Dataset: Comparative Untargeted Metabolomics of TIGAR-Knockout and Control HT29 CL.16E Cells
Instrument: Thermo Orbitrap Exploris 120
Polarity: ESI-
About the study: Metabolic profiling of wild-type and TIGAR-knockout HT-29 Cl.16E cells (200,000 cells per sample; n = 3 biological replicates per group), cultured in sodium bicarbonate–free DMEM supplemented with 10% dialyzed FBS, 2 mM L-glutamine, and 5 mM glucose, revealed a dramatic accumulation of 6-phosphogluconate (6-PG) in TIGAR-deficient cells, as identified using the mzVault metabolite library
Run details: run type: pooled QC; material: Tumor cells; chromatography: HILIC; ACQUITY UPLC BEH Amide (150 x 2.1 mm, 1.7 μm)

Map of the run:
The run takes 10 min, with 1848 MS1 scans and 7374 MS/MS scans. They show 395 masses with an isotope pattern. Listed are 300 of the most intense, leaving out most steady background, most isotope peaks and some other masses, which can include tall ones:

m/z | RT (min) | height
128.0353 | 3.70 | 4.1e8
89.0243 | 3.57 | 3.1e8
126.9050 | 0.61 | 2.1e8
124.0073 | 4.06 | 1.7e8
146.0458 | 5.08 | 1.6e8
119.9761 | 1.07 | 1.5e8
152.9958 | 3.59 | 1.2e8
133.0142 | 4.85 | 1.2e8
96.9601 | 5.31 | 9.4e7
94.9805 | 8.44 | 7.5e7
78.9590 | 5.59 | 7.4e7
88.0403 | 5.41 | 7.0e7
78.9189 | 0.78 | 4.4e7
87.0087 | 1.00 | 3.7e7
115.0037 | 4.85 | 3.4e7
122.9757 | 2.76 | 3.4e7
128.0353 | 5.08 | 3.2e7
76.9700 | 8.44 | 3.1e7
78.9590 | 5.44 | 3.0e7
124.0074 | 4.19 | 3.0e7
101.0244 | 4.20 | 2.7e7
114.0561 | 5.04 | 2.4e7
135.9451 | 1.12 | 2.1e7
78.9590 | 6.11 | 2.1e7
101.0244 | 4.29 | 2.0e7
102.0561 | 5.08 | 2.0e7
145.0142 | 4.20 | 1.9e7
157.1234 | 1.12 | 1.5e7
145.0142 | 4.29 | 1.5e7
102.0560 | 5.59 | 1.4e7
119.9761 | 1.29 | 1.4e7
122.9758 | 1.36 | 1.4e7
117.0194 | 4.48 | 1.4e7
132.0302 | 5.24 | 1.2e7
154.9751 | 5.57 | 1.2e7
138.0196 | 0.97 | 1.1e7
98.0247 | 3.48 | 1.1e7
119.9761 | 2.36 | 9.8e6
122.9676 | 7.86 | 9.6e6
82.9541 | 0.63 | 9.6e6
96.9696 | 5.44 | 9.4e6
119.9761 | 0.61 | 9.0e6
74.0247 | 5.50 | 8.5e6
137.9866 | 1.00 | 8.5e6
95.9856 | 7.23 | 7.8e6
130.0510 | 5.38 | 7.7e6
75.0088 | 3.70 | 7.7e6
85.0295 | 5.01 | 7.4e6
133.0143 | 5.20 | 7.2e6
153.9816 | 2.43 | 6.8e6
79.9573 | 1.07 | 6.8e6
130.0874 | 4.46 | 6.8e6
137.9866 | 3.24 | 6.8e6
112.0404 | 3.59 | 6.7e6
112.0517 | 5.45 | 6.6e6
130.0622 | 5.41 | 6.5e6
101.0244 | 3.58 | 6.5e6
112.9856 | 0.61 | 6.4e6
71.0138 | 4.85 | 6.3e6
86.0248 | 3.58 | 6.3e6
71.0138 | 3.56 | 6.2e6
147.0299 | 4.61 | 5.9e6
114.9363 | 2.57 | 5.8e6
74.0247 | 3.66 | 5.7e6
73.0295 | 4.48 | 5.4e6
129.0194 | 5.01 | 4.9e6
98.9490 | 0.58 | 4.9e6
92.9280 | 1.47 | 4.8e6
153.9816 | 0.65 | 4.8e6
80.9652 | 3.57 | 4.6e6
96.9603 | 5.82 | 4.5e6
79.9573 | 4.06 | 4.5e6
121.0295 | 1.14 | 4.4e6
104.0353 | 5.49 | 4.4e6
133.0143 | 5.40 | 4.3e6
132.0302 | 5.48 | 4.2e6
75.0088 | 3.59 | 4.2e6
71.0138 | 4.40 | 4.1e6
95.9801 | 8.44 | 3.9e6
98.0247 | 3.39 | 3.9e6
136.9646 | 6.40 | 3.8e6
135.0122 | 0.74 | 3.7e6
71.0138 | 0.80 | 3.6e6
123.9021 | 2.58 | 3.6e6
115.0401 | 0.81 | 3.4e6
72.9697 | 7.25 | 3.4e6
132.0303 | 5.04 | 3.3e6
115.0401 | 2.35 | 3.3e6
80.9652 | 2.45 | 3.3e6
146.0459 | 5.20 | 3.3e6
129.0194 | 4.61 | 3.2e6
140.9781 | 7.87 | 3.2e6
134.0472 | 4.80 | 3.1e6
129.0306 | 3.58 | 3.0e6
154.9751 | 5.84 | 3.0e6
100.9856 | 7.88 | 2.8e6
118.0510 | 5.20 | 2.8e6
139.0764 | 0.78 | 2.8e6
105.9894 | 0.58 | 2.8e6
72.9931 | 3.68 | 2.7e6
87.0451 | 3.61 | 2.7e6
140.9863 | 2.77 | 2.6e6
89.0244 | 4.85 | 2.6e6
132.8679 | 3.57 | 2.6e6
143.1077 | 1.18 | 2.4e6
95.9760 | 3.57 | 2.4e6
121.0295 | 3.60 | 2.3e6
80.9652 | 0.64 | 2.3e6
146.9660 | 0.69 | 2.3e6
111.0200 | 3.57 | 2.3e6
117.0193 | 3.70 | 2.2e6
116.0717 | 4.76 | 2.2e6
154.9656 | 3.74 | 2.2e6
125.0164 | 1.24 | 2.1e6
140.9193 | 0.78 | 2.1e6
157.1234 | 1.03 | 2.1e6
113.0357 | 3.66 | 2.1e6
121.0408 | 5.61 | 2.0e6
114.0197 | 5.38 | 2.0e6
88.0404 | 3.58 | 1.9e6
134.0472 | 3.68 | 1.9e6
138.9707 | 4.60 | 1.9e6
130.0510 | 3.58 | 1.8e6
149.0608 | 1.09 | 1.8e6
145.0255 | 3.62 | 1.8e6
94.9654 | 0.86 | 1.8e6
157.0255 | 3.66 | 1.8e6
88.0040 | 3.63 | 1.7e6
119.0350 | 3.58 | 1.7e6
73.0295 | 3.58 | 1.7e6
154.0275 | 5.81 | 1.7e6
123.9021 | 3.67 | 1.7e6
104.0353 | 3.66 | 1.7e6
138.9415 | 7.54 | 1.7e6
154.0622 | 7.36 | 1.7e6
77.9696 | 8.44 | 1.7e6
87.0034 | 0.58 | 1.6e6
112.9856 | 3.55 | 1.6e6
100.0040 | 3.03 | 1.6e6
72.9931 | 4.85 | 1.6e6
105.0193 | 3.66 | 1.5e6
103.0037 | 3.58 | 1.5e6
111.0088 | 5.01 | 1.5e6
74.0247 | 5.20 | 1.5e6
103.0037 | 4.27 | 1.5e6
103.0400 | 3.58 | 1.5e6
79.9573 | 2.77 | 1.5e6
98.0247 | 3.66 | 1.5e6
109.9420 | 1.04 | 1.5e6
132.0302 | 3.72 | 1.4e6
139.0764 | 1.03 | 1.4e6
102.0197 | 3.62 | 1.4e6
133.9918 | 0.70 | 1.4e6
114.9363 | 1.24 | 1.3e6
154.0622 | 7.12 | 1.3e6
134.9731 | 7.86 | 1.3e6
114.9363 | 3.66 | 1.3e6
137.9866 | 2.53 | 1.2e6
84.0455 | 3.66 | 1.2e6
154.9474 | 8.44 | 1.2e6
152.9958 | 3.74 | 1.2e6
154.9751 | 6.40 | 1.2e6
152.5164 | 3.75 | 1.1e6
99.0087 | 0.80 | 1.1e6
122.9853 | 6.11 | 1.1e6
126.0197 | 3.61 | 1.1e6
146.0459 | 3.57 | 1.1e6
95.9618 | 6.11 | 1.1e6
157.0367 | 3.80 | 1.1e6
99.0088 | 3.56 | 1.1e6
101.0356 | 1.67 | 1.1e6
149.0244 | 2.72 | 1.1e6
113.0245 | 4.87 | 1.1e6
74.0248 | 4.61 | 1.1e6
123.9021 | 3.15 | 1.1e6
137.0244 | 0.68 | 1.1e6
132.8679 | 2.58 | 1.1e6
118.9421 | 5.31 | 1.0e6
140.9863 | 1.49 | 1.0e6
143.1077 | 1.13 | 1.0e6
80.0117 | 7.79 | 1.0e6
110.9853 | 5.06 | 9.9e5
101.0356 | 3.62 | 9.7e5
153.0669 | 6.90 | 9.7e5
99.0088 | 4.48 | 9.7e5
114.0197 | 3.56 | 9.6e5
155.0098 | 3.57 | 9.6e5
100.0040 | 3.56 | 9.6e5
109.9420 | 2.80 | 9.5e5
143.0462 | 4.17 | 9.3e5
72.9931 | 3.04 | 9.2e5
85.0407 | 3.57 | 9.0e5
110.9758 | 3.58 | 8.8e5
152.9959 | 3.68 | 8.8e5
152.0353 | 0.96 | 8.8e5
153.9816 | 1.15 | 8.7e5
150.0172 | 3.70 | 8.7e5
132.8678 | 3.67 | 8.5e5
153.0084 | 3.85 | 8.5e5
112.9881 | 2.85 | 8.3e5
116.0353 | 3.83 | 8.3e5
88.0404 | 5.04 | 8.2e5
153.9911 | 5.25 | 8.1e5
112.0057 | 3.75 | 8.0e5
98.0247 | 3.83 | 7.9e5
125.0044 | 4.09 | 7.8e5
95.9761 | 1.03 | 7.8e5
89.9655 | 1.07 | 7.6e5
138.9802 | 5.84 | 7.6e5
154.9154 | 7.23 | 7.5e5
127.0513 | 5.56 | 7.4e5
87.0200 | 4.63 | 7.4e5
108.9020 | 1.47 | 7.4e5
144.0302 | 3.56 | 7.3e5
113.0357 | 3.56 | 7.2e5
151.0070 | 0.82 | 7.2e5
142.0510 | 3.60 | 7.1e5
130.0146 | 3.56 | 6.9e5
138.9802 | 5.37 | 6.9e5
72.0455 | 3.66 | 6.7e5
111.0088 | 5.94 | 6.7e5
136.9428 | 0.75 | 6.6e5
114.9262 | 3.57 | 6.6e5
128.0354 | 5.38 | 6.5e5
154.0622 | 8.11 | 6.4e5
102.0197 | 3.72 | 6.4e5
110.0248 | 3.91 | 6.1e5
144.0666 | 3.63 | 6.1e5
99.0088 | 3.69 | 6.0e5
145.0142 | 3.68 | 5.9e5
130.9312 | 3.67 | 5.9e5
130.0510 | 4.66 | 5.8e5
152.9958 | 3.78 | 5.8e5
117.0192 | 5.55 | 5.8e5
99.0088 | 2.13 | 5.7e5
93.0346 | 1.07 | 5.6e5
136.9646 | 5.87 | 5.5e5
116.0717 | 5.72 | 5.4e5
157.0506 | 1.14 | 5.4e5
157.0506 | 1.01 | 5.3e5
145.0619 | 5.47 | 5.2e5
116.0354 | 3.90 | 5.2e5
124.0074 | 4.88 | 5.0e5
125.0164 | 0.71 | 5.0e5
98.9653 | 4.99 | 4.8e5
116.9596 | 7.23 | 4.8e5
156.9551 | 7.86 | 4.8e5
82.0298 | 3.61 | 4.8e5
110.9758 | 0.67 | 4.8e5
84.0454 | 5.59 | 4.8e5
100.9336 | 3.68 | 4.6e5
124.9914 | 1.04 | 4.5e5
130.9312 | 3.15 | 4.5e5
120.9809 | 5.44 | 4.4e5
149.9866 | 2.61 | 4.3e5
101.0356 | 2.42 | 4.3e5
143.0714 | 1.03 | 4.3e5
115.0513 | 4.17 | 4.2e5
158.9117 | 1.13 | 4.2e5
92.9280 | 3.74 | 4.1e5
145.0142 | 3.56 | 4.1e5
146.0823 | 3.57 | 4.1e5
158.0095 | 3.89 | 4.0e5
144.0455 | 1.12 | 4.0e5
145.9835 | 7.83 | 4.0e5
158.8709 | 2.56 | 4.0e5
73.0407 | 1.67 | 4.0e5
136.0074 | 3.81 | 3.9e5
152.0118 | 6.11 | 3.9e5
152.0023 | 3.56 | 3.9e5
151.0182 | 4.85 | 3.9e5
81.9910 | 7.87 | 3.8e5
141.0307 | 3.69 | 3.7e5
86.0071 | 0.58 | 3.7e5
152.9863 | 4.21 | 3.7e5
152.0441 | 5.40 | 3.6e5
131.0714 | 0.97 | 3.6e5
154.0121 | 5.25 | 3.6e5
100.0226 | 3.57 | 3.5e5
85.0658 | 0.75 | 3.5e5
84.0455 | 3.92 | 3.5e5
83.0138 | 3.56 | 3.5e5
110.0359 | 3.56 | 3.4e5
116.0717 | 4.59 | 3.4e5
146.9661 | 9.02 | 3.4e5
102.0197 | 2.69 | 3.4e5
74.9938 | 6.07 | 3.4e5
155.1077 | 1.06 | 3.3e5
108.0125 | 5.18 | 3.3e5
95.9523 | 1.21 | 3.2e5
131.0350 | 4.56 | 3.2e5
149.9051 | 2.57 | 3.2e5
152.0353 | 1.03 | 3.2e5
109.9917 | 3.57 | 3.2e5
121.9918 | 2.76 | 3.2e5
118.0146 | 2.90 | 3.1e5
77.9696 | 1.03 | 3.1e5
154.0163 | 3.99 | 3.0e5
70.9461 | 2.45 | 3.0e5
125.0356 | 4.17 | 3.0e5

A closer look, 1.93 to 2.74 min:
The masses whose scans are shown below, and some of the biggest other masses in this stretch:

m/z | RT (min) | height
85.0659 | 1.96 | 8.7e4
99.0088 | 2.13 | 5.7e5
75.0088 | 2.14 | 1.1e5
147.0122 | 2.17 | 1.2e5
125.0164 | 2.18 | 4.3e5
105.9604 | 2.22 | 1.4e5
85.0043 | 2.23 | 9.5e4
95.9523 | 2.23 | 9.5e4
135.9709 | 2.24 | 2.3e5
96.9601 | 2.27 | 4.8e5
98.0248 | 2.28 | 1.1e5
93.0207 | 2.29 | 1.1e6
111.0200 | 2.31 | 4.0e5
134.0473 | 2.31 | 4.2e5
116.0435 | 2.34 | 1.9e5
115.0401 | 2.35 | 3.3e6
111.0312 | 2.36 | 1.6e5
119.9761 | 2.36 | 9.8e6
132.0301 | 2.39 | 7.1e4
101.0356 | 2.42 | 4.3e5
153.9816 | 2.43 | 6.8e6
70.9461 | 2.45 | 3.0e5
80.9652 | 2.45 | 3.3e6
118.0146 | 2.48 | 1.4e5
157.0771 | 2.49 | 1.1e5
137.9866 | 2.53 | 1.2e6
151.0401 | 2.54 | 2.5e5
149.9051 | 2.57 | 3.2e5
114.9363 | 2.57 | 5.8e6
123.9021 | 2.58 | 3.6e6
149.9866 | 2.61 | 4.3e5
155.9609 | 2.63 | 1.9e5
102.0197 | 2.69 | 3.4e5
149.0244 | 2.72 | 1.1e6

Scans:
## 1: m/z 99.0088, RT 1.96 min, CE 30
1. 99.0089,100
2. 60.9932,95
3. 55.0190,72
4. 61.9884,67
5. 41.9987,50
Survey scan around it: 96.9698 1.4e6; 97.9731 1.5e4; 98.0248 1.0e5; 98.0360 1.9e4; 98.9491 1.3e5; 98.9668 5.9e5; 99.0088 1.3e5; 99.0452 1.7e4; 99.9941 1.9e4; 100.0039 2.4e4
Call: Composition C4H3O3-; not identified further. Confidence 1.00.
Annotated peaks:
  99.0089: C4H3O3- (precursor)
  60.9932: CHO3-
  55.0190: C3H3O-

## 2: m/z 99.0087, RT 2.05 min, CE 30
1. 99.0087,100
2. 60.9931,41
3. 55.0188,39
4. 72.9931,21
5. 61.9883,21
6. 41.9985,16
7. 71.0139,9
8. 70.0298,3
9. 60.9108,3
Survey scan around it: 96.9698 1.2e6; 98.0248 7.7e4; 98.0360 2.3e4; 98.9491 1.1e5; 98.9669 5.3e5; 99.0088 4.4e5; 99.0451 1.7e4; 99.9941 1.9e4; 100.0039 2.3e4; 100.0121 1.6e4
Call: Composition C4H3O3-; not identified further. Confidence 0.99.
Annotated peaks:
  99.0087: C4H3O3- (precursor)
  72.9931: C2HO3-
  71.0139: C3H3O2-
  60.9931: CHO3-
  55.0188: C3H3O-

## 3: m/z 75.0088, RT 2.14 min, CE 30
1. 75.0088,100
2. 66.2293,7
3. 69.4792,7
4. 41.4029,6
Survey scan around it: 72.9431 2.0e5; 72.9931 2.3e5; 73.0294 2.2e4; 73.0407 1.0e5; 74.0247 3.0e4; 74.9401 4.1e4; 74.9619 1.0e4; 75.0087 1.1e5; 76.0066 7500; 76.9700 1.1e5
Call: Composition C2H3O3-; not identified further. Possibly formed in the source.

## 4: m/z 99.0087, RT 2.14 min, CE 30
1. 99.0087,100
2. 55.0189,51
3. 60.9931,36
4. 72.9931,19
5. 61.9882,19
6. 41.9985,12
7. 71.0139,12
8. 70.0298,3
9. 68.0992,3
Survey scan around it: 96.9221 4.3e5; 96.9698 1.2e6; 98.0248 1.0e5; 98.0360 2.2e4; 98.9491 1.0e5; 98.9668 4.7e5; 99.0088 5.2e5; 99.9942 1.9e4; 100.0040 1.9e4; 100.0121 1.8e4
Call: Composition C4H3O3-; not identified further. Confidence 0.99.
Annotated peaks:
  99.0087: C4H3O3- (precursor)
  72.9931: C2HO3-
  71.0139: C3H3O2-
  60.9931: CHO3-
  55.0189: C3H3O-

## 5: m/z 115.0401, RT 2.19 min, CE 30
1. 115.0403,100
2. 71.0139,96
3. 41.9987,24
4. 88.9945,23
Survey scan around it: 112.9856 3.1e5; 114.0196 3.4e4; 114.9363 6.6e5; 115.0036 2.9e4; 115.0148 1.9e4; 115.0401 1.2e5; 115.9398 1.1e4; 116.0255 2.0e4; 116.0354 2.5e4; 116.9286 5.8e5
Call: Likely formula C5H8O3 ([M-H]-, ion C5H7O3-). Confidence 0.91.
Ranked candidates for C5H8O3 [M-H]-:
  Hydroxyethyl acrylate, C=CC(=O)OCCO: 0.25
  4-methyloxetane-2-carboxylic acid, CC1CC(C(=O)O)O1: 0.07
  2-Oxopentanoic acid, CCCC(=O)C(=O)O: 0.07
  none of these: 0.61
Annotated peaks:
  115.0403: C5H7O3- (precursor)
  71.0139: C3H3O2-

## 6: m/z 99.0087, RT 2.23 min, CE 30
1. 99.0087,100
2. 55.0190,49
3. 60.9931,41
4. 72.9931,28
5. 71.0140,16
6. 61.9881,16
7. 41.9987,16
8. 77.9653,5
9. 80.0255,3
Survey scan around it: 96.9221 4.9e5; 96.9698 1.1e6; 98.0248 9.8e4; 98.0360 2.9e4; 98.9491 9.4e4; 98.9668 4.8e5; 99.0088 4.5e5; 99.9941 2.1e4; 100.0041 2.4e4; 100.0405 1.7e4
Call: Composition C4H3O3-; not identified further. Confidence 0.99.
Annotated peaks:
  99.0087: C4H3O3- (precursor)
  72.9931: C2HO3-
  71.0140: C3H3O2-
  60.9931: CHO3-
  55.0190: C3H3O-

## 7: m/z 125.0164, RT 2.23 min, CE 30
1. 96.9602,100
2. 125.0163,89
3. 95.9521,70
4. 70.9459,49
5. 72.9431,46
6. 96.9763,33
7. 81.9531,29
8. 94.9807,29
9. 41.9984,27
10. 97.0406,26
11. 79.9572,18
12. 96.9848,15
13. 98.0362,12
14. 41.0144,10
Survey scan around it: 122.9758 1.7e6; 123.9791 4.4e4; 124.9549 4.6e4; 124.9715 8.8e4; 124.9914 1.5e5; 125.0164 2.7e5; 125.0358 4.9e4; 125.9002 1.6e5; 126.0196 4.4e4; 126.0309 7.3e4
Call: Likely inorganic or metal-containing ion. Confidence 0.80. The spectrum may be mixed.

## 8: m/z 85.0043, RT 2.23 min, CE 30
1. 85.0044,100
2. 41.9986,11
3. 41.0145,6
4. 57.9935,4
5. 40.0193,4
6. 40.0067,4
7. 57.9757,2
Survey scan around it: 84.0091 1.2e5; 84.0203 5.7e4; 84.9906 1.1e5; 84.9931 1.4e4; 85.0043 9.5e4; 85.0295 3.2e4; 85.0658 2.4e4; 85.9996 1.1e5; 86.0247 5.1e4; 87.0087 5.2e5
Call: Composition C2HN2O2-; not identified further. Confidence 0.92.
Annotated peaks:
  85.0044: C2HN2O2- (precursor)
  57.9935: CNO2-
  41.9986: CNO-

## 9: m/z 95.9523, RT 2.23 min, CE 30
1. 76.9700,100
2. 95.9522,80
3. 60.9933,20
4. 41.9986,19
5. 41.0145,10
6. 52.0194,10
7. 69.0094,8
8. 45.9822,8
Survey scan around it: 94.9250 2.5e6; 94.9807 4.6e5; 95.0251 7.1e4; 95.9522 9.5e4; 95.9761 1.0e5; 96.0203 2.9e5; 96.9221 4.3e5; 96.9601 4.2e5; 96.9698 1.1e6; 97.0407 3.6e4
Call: Likely inorganic or metal-containing ion. Confidence 0.80. The spectrum may be mixed.

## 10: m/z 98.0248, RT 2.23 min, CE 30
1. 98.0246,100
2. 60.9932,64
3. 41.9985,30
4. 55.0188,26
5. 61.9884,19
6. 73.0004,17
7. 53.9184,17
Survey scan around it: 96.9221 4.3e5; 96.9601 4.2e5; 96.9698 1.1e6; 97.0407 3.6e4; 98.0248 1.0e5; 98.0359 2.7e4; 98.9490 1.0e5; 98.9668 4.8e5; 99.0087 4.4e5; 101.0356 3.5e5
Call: Composition C4H4NO2-; not identified further.

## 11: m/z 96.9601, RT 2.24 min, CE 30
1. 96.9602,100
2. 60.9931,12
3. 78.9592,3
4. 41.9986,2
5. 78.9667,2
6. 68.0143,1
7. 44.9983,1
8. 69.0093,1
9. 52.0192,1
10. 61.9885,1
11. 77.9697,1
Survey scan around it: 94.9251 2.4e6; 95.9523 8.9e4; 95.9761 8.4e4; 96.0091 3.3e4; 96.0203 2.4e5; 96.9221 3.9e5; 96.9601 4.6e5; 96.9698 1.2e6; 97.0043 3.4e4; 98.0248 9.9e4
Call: Not annotated. The spectrum may be mixed.

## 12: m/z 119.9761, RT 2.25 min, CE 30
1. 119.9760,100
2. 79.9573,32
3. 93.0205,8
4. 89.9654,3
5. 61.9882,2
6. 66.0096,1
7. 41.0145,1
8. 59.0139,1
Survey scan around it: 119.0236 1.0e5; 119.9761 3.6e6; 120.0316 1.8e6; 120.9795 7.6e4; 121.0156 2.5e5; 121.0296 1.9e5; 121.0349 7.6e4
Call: Likely formula C2H3NO3S ([M-H]-, ion C2H2NO3S-). Confidence 0.96.
Ranked candidates for C2H3NO3S [M-H]-:
  cyanomethanesulfonic acid, N#CCS(=O)(=O)O: 0.42
  N-(oxomethylidene)methanesulfonamide, CS(=O)(=O)N=C=O: 0.07
  methyl azanylidynemethanesulfonate, COS(=O)(=O)C#N: 0.07
  1H-azirine-2-sulfonic acid, O=S(=O)(O)C1=CN1: 0.04
  none of these: 0.40
Annotated peaks:
  119.9760: C2H2NO3S- (precursor)
  89.9654: CNO2S-

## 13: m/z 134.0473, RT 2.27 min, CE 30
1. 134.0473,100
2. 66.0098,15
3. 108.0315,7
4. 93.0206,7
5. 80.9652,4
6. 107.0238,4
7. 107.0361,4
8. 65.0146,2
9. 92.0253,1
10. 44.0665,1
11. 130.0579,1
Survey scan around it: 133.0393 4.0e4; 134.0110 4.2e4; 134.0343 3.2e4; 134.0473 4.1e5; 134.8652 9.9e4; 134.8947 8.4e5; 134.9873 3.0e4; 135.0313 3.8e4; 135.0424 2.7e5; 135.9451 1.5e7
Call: Likely formula C5H5N5 ([M-H]-, ion C5H4N5-). Confidence 0.98.
Annotated peaks:
  134.0473: C5H4N5- (precursor)
  107.0361: C4H3N4-
  92.0253: C4H2N3-
  65.0146: C3HN2-

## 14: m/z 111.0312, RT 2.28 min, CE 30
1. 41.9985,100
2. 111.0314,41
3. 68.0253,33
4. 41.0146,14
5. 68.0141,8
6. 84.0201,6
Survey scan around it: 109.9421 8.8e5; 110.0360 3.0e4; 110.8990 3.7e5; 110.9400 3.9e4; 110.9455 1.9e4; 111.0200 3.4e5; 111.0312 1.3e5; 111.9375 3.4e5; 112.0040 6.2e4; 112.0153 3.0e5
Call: Composition C3H3N4O-; not identified further. Confidence 1.00.
Annotated peaks:
  111.0314: C3H3N4O- (precursor)
  41.9985: CNO-

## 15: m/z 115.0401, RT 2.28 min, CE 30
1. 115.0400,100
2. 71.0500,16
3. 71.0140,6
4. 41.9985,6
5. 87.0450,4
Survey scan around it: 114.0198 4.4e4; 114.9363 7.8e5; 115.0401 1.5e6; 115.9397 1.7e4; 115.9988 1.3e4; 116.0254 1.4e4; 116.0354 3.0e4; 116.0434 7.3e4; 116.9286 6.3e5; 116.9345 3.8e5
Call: Likely formula C5H8O3 ([M-H]-, ion C5H7O3-). Confidence 0.91.
Ranked candidates for C5H8O3 [M-H]-:
  dimethyloxirane-2-carboxylic acid, CC1(C)OC1C(=O)O: 0.15
  Levulinic acid, CC(=O)CCC(=O)O: 0.09
  4-hydroxypent-2-enoic acid, CC(O)C=CC(=O)O: 0.07
  2-Oxopentanoic acid, CCCC(=O)C(=O)O: 0.07
  2-Methylacetoacetic acid, CC(=O)C(C)C(=O)O: 0.05
  none of these: 0.57
Annotated peaks:
  115.0400: C5H7O3- (precursor)
  87.0450: C4H7O2-
  71.0500: C4H7O-
  71.0140: C3H3O2-

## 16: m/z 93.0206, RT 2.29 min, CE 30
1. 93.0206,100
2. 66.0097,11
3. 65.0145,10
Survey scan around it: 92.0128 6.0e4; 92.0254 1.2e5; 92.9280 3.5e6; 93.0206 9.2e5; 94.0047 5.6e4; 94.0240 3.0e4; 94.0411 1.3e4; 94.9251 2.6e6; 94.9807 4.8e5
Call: Likely formula C3H2N4 ([M-H]-, ion C3HN4-). Confidence 1.00.
Ranked candidates for C3H2N4 [M-H]-:
  2H-triazole-4-carbonitrile, N#Cc1cn[nH]n1: 0.24
  hydrazonomalononitrile, N#CC(C#N)=NN: 0.10
  1H-1,2,4-triazole-5-carbonitrile, N#Cc1ncn[nH]1: 0.09
  none of these: 0.57

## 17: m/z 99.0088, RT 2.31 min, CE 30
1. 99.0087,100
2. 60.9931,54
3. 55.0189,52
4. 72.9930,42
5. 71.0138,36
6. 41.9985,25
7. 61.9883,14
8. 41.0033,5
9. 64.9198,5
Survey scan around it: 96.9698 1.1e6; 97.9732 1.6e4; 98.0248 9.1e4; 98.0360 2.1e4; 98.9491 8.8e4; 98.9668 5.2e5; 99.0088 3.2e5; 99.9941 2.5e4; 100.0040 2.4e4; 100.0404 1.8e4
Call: Composition C4H3O3-; not identified further. Confidence 0.99.
Annotated peaks:
  99.0087: C4H3O3- (precursor)
  72.9930: C2HO3-
  71.0138: C3H3O2-
  60.9931: CHO3-
  55.0189: C3H3O-
  41.0033: C2HO-

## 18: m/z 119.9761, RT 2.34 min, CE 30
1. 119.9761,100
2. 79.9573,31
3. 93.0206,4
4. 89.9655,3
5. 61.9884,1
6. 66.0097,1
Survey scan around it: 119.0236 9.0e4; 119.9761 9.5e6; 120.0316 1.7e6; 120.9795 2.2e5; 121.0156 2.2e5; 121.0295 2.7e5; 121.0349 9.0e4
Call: Likely formula C2H3NO3S ([M-H]-, ion C2H2NO3S-). Confidence 0.99.
Ranked candidates for C2H3NO3S [M-H]-:
  cyanomethanesulfonic acid, N#CCS(=O)(=O)O: 0.28
  1H-azirine-2-sulfonic acid, O=S(=O)(O)C1=CN1: 0.03
  none of these: 0.69
Annotated peaks:
  119.9761: C2H2NO3S- (precursor)
  89.9655: CNO2S-

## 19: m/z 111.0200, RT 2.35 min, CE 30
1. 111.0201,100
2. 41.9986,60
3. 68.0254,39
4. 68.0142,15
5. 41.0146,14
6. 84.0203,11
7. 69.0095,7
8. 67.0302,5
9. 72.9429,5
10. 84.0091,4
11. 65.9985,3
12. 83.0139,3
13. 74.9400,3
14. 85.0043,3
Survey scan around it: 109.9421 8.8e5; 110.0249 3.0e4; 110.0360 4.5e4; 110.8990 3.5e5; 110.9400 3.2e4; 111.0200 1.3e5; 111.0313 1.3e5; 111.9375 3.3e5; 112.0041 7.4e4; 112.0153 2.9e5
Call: Composition C4H3N2O2-; not identified further. Confidence 1.00.
Annotated peaks:
  111.0201: C4H3N2O2- (precursor)
  85.0043: C2HN2O2-
  84.0091: C3H2NO2-
  69.0095: C2HN2O-
  68.0142: C3H2NO-
  67.0302: C3H3N2-
  65.9985: C3NO-
  41.9986: CNO-

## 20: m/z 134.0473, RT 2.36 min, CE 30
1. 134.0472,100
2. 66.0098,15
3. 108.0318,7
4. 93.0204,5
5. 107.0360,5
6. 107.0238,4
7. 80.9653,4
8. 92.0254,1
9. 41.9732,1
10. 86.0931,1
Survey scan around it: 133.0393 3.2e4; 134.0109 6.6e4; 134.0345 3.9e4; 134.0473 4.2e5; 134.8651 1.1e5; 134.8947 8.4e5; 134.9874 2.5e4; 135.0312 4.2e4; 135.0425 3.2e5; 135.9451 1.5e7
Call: Likely formula C5H5N5 ([M-H]-, ion C5H4N5-). Confidence 0.98.
Annotated peaks:
  134.0472: C5H4N5- (precursor)
  107.0360: C4H3N4-
  92.0254: C4H2N3-

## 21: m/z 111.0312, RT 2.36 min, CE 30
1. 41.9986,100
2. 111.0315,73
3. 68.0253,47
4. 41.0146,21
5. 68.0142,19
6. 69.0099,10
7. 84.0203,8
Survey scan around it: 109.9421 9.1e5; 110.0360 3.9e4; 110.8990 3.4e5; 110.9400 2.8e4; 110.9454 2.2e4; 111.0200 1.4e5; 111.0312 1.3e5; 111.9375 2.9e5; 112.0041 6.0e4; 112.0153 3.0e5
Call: Composition C3H3N4O-; not identified further. Confidence 1.00.
Annotated peaks:
  111.0315: C3H3N4O- (precursor)
  69.0099: C2HN2O-
  41.9986: CNO-

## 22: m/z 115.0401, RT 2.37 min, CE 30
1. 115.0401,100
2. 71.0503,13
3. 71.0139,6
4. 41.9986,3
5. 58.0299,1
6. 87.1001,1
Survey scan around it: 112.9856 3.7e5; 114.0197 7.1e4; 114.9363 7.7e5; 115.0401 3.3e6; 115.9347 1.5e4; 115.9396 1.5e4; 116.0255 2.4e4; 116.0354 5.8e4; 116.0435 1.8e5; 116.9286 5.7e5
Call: Likely formula C5H8O3 ([M-H]-, ion C5H7O3-). Confidence 0.98.
Ranked candidates for C5H8O3 [M-H]-:
  Levulinic acid, CC(=O)CCC(=O)O: 0.26
  dimethyloxirane-2-carboxylic acid, CC1(C)OC1C(=O)O: 0.08
  2-Hydroxy-3-methylbut-2-enoic acid, CC(C)=C(O)C(=O)O: 0.07
  none of these: 0.59
Annotated peaks:
  115.0401: C5H7O3- (precursor)
  71.0503: C4H7O-
  71.0139: C3H3O2-

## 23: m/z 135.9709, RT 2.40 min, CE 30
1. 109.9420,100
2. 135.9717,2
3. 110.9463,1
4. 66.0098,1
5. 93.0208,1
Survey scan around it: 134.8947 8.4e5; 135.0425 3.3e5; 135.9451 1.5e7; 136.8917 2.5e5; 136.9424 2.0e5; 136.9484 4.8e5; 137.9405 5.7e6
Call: Tentative composition C2H2NO4S-. This ion alone may not settle the call. The spectrum may be mixed.

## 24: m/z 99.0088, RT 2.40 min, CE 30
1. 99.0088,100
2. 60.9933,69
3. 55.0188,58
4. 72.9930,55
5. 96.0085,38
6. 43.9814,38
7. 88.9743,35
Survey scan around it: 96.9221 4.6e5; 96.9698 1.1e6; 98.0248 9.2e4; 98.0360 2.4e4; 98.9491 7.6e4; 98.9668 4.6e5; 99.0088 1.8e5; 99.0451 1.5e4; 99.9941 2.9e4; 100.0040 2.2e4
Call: Likely formula C4H4O3 ([M-H]-, ion C4H3O3-). Confidence 0.93.
Ranked candidates for C4H4O3 [M-H]-:
  Succinic anhydride, O=C1CCC(=O)O1: 0.27
  2H-oxete-2-carboxylic acid, O=C(O)C1C=CO1: 0.06
  none of these: 0.67
Annotated peaks:
  99.0088: C4H3O3- (precursor)
  72.9930: C2HO3-
  60.9933: CHO3-
  55.0188: C3H3O-

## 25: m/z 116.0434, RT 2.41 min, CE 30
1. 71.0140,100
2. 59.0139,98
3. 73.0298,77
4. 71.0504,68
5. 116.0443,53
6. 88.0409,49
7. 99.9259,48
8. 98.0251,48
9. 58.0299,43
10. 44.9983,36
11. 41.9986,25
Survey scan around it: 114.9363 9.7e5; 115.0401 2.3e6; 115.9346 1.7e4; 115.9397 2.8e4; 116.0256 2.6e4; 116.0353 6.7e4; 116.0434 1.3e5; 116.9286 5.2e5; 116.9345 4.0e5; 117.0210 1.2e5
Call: Likely formula C5H8O3 ([M-H]-, ion C5H7O3-). The selected precursor is its M+1 isotope peak. Confidence 0.89. The spectrum may be mixed.

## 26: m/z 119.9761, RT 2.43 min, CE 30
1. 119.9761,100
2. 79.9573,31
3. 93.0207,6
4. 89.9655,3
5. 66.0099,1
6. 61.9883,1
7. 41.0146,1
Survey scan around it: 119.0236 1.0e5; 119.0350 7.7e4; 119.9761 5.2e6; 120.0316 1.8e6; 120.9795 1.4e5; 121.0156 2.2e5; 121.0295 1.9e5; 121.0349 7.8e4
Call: Likely formula C2H3NO3S ([M-H]-, ion C2H2NO3S-). Confidence 0.96.
Ranked candidates for C2H3NO3S [M-H]-:
  cyanomethanesulfonic acid, N#CCS(=O)(=O)O: 0.42
  N-(oxomethylidene)methanesulfonamide, CS(=O)(=O)N=C=O: 0.07
  methyl azanylidynemethanesulfonate, COS(=O)(=O)C#N: 0.07
  1H-azirine-2-sulfonic acid, O=S(=O)(O)C1=CN1: 0.04
  none of these: 0.40
Annotated peaks:
  119.9761: C2H2NO3S- (precursor)
  89.9655: CNO2S-

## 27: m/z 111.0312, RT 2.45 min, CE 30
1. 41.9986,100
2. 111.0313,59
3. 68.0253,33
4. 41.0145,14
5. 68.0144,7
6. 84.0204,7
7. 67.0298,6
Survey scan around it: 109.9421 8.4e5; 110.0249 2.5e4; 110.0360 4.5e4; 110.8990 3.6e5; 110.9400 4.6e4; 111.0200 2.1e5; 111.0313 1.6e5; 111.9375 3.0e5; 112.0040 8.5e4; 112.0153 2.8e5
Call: Composition C3H3N4O-; not identified further. Confidence 1.00.
Annotated peaks:
  111.0313: C3H3N4O- (precursor)
  41.9986: CNO-

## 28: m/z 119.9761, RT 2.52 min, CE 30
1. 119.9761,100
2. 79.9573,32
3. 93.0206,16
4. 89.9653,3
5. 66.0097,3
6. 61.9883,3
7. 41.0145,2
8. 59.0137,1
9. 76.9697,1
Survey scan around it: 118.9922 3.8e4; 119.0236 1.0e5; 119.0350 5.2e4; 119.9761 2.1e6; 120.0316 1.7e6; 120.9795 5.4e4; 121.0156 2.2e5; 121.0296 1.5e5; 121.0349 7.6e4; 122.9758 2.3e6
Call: Likely formula C2H3NO3S ([M-H]-, ion C2H2NO3S-). Confidence 0.97.
Ranked candidates for C2H3NO3S [M-H]-:
  cyanomethanesulfonic acid, N#CCS(=O)(=O)O: 0.42
  N-(oxomethylidene)methanesulfonamide, CS(=O)(=O)N=C=O: 0.07
  methyl azanylidynemethanesulfonate, COS(=O)(=O)C#N: 0.07
  1H-azirine-2-sulfonic acid, O=S(=O)(O)C1=CN1: 0.04
  none of these: 0.40
Annotated peaks:
  119.9761: C2H2NO3S- (precursor)
  89.9653: CNO2S-

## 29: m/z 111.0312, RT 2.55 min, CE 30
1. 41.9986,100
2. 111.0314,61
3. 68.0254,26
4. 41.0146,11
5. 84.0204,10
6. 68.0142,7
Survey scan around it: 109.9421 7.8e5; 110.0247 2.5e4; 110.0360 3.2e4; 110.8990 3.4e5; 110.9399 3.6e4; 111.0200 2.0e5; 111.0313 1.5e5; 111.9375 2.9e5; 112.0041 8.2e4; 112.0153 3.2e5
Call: Composition C3H3N4O-; not identified further. Confidence 1.00.
Annotated peaks:
  111.0314: C3H3N4O- (precursor)
  41.9986: CNO-

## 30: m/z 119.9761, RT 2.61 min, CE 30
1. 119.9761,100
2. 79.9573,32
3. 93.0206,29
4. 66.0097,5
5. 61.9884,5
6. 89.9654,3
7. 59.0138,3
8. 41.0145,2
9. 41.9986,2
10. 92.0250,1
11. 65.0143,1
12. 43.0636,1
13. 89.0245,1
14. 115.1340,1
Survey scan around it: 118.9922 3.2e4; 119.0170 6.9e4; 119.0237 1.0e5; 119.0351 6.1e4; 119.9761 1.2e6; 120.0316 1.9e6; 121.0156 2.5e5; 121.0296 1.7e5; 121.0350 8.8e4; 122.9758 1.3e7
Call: Composition C2H2NO3S-; not identified further. Confidence 0.99.
Annotated peaks:
  119.9761: C2H2NO3S- (precursor)
  89.9654: CNO2S-
  41.9986: CNO-

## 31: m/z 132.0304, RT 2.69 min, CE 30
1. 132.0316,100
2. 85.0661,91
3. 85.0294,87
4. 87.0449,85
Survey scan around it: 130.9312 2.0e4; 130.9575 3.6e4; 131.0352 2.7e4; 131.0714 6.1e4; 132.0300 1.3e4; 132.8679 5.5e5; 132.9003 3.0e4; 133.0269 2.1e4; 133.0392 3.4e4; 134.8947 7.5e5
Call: Composition C4H6NO4-; not identified further. This scan alone may not settle the call. The spectrum may be mixed.

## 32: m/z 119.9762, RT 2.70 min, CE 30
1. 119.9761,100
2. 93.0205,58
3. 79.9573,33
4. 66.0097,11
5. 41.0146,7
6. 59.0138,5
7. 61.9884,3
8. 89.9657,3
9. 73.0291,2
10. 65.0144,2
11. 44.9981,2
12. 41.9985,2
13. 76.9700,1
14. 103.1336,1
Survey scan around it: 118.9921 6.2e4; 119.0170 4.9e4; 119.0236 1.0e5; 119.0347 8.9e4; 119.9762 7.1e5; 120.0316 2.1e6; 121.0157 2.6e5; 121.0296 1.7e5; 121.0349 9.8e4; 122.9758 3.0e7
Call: Likely formula C2H3NO3S ([M-H]-, ion C2H2NO3S-). The spectrum may be mixed.

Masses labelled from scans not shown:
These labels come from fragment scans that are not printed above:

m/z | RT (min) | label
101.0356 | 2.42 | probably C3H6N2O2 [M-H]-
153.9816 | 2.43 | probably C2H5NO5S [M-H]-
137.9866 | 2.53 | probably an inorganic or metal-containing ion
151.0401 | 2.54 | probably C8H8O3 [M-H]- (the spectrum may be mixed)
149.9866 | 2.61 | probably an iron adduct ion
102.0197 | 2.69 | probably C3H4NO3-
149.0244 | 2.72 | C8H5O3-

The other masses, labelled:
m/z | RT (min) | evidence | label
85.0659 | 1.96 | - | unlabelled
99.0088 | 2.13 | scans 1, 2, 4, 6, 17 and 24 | probably C4H4O3 [M-H]-
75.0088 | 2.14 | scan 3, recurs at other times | probably C2H3O3- (perhaps background, or a peak's tail)
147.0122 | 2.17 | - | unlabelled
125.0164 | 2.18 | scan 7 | probably an inorganic or metal-containing ion
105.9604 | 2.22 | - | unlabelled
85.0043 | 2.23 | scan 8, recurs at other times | C2HN2O2- (perhaps background, or a peak's tail)
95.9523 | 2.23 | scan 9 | probably an inorganic or metal-containing ion
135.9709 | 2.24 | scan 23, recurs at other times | tentatively C2H2NO4S- (the spectrum may be mixed) (perhaps background, or a peak's tail)
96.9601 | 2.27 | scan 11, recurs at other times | unlabelled (perhaps background, or a peak's tail)
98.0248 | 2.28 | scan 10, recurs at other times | probably C4H4NO2- (perhaps background, or a peak's tail)
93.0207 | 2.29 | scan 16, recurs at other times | probably C3H2N4 [M-H]- (perhaps background, or a peak's tail)
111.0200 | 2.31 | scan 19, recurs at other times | C4H3N2O2- (perhaps background, or a peak's tail)
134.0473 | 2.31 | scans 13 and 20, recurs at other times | probably C5H5N5 [M-H]- (perhaps background, or a peak's tail)
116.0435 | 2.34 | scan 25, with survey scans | probably an isotope peak of 115.0401
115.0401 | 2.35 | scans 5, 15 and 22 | probably C5H8O3 [M-H]-
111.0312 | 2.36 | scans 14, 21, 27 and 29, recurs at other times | C3H3N4O- (perhaps background, or a peak's tail)
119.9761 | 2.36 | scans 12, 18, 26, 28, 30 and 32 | probably C2H3NO3S [M-H]-
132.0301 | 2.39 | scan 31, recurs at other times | probably C4H6NO4- (the spectrum may be mixed) (perhaps background, or a peak's tail)
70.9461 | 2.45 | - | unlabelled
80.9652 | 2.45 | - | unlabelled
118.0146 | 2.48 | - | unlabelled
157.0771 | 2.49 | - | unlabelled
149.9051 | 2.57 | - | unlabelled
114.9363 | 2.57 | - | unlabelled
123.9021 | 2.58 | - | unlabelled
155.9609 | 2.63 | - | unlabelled